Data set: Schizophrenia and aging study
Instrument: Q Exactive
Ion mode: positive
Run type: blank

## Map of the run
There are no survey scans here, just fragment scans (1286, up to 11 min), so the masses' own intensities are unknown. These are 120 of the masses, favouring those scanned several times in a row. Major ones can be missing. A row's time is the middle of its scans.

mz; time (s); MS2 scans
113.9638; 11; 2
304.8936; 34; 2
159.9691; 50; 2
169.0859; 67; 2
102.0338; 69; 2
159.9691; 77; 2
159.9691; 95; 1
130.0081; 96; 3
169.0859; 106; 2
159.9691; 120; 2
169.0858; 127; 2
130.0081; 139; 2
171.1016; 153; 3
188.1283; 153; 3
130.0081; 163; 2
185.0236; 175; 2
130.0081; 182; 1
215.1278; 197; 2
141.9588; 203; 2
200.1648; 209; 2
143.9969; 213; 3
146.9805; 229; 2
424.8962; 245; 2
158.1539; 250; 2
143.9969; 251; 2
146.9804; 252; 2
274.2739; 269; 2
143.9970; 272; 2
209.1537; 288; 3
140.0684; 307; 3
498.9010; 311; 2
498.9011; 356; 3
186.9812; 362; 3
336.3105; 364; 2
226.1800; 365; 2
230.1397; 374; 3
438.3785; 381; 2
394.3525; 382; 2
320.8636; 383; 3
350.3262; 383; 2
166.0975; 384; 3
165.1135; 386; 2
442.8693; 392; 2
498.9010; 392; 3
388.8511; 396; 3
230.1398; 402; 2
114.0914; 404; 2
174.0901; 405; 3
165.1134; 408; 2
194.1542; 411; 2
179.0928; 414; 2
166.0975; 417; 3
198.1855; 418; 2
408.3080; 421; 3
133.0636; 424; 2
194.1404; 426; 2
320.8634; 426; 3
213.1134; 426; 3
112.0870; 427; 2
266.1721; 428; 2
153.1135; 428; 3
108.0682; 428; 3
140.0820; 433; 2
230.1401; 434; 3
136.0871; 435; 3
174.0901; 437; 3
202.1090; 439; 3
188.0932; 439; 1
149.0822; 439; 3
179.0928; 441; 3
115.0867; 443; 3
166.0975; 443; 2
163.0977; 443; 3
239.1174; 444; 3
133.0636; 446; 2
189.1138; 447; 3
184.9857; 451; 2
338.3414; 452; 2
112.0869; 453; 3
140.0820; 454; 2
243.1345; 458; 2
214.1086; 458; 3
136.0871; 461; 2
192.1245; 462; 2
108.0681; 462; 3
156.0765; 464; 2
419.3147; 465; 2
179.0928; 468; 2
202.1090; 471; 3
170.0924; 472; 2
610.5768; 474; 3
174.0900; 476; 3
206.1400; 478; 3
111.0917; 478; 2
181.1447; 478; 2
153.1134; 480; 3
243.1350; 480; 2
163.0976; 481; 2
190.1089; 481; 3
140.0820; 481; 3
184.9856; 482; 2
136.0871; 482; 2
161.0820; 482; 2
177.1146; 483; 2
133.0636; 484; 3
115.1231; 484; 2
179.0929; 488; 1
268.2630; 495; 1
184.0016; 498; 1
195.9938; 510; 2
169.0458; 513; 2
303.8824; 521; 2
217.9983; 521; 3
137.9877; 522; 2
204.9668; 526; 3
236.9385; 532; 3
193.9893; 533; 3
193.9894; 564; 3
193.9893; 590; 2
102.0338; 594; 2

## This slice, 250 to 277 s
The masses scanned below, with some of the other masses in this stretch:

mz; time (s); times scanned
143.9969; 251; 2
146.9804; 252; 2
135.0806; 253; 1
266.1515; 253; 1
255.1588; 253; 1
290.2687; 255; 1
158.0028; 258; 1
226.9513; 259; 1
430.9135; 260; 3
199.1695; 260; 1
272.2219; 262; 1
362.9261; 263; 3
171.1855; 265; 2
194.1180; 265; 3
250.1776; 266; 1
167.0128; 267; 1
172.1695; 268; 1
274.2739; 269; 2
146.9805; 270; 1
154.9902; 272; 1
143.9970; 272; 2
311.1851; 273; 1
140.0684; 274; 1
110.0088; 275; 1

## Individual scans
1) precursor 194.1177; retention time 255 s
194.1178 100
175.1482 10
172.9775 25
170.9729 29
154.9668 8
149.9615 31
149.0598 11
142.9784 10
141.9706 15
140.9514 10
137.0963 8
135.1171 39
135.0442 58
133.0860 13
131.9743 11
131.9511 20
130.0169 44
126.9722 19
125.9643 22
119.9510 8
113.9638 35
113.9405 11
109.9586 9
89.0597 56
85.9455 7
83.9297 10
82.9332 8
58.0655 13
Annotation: The ion is C11H16NO2+. This scan alone may not settle the call.

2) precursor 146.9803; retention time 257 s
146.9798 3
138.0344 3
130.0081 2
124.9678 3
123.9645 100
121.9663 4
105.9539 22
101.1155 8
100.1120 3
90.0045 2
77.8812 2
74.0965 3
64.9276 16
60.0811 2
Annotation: Reads as inorganic or metal-containing ion. Estimated probability 0.80.

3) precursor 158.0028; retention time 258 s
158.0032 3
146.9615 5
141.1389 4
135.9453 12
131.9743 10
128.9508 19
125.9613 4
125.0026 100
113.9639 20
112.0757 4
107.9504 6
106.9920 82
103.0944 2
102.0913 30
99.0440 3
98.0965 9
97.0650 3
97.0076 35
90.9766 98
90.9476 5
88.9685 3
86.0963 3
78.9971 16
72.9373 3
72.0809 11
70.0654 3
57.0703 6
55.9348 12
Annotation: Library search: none. No formula scored well.

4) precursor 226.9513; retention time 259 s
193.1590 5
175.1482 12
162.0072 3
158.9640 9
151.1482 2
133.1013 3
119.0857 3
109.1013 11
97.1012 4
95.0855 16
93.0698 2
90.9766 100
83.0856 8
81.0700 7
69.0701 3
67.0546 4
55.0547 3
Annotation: Reads as salt cluster ion. Estimated probability 0.95.

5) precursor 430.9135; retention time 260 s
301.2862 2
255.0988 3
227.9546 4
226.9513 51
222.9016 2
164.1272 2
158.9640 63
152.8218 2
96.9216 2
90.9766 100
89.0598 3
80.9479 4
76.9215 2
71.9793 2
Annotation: Reads as salt cluster ion. Estimated probability 0.84.

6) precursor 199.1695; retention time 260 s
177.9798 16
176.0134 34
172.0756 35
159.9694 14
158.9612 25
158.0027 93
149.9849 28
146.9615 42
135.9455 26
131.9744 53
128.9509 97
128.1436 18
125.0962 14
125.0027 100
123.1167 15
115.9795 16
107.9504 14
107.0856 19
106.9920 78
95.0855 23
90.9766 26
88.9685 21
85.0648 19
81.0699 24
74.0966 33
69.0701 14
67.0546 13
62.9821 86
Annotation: Best ion formula, uncertain: C12H23O2+. This scan alone may not settle the call. Some main peaks are unassigned, so the spectrum may be mixed.

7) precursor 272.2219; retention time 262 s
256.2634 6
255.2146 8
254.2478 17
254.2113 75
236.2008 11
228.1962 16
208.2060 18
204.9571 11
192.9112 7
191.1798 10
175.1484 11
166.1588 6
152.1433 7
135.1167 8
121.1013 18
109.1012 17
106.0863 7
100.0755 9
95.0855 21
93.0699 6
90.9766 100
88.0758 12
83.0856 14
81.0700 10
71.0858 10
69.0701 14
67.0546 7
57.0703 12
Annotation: Likely formula C15H29NO3 ([M+H]+, ion C15H30NO3+). Estimated probability 0.79.
Assigned peaks:
- 57.0703: C4H9+
- 67.0546: C5H7+
- 69.0701: C5H9+
- 71.0858: C5H11+
- 81.0700: C6H9+ (loss of C9H21NO3)
- 83.0856: C6H11+ (loss of C9H19NO3)
- 88.0758: C4H10NO+ (loss of C11H20O2)
- 93.0699: C7H9+
- 95.0855: C7H11+ (loss of C8H19NO3)
- 100.0755: C5H10NO+ (loss of C10H20O2)
- 106.0863: C4H12NO2+ (loss of C11H18O)
- 109.1012: C8H13+ (loss of C7H17NO3)
- 121.1013: C9H13+
- 135.1167: C10H15+
- 152.1433: C10H18N+ (loss of C5H12O3)
- 166.1588: C11H20N+ (loss of C4H10O3)
- 175.1484: C13H19+
- 191.1798: C14H23+
- 208.2060: C14H26N+ (loss of CH2O2 + H2O)
- 228.1962: C13H26NO2+ (loss of C2H4O)
- 236.2008: C15H26NO+ (loss of 2 H2O)
- 254.2113: C15H28NO2+ (loss of H2O)

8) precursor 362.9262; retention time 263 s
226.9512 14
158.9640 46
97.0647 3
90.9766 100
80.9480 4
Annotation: Reads as salt cluster ion. Estimated probability 0.94.

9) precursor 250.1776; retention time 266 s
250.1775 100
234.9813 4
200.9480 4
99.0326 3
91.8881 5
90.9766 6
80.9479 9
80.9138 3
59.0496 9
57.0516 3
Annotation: The ion is C13H25NNaO2+. This ion alone may not settle the call.

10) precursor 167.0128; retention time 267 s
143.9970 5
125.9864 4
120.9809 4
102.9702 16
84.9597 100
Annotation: Reads as inorganic or metal-containing ion. Estimated probability 0.80.

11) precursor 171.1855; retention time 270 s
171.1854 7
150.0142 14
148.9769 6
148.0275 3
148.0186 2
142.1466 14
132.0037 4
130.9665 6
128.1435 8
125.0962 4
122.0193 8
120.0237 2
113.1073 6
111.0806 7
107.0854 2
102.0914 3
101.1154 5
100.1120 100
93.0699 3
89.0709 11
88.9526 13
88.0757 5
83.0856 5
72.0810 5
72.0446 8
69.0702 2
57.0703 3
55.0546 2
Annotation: Likely formula C10H22N2 ([M+H]+, ion C10H23N2+). Estimated probability 0.84.
Assigned peaks:
- 72.0810: C4H10N+ (loss of C6H13N)
- 83.0856: C6H11+ (loss of C4H12N2)
- 100.1120: C6H14N+ (loss of C4H9N)
- 113.1073: C6H13N2+ (loss of C4H10)
- 128.1435: C8H18N+ (loss of C2H5N)
- 171.1854: C10H23N2+ (precursor)

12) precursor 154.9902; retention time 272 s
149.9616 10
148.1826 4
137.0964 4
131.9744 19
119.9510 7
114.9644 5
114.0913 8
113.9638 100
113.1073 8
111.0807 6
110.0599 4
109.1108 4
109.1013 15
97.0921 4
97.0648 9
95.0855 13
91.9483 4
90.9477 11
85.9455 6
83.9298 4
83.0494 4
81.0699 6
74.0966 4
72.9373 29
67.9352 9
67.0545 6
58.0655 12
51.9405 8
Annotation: Likely iron adduct ion: FeC4H7N2O+. Estimated probability 0.94.

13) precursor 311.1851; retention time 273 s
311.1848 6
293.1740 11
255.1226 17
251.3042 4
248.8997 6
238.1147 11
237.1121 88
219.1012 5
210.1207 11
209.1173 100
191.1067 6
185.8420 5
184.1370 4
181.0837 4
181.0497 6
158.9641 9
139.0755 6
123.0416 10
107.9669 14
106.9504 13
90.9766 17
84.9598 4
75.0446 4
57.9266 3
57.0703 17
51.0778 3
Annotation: Likely formula C17H26O5 ([M+H]+, ion C17H27O5+). Estimated probability 0.78.
Assigned peaks:
- 57.0703: C4H9+
- 75.0446: C3H7O2+
- 139.0755: C8H11O2+ (loss of C9H16O3)
- 181.0497: C9H9O4+ (loss of C8H18O)
- 191.1067: C12H15O2+ (loss of C5H12O3)
- 209.1173: C12H17O3+ (loss of C5H10O2)
- 237.1121: C13H17O4+ (loss of C4H10O)
- 255.1226: C13H19O5+ (loss of C4H8)
- 293.1740: C17H25O4+ (loss of H2O)
- 311.1848: C17H27O5+ (precursor)

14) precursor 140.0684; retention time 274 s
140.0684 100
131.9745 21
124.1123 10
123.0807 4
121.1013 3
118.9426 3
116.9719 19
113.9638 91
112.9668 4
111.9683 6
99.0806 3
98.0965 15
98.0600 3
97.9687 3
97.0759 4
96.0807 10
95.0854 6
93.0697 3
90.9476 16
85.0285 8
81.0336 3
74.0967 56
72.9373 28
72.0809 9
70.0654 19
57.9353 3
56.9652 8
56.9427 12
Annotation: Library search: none. No formula scored well. By mass alone: 72.0809 C4H10N+, 70.0654 C4H8N+. Often a marker: 70.0654 (proline immonium); isomers are possible.

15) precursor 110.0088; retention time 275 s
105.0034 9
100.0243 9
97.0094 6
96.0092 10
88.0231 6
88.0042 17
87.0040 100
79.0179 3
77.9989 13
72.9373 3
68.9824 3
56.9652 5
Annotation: Likely magnesium adduct ion: MgC3H4NO2+. Estimated probability 0.94.

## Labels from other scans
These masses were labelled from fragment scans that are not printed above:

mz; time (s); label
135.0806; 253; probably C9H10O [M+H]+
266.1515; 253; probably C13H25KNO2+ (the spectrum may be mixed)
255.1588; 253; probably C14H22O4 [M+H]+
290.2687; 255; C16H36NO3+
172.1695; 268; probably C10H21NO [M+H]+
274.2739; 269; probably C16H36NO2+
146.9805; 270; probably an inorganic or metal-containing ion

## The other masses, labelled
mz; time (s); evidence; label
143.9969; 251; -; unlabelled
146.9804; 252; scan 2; probably an inorganic or metal-containing ion
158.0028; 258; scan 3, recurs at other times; unlabelled (perhaps background, or a peak's tail)
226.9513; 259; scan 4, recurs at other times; probably a salt cluster ion (perhaps background, or a peak's tail)
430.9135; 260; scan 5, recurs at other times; probably a salt cluster ion (perhaps background, or a peak's tail)
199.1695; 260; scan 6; tentatively C12H23O2+ (the spectrum may be mixed)
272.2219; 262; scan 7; probably C15H29NO3 [M+H]+
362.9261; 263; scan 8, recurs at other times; probably a salt cluster ion (perhaps background, or a peak's tail)
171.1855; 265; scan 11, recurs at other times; probably C10H22N2 [M+H]+ (perhaps background, or a peak's tail)
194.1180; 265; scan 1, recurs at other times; probably C11H16NO2+ (perhaps background, or a peak's tail)
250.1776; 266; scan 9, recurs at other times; probably C13H25NNaO2+ (perhaps background, or a peak's tail)
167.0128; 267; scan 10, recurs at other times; probably an inorganic or metal-containing ion (perhaps background, or a peak's tail)
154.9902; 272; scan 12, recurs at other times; probably an iron adduct ion (perhaps background, or a peak's tail)
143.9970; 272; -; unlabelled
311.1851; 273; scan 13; probably C17H26O5 [M+H]+
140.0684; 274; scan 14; unlabelled
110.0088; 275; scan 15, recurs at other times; probably a magnesium adduct ion (perhaps background, or a peak's tail)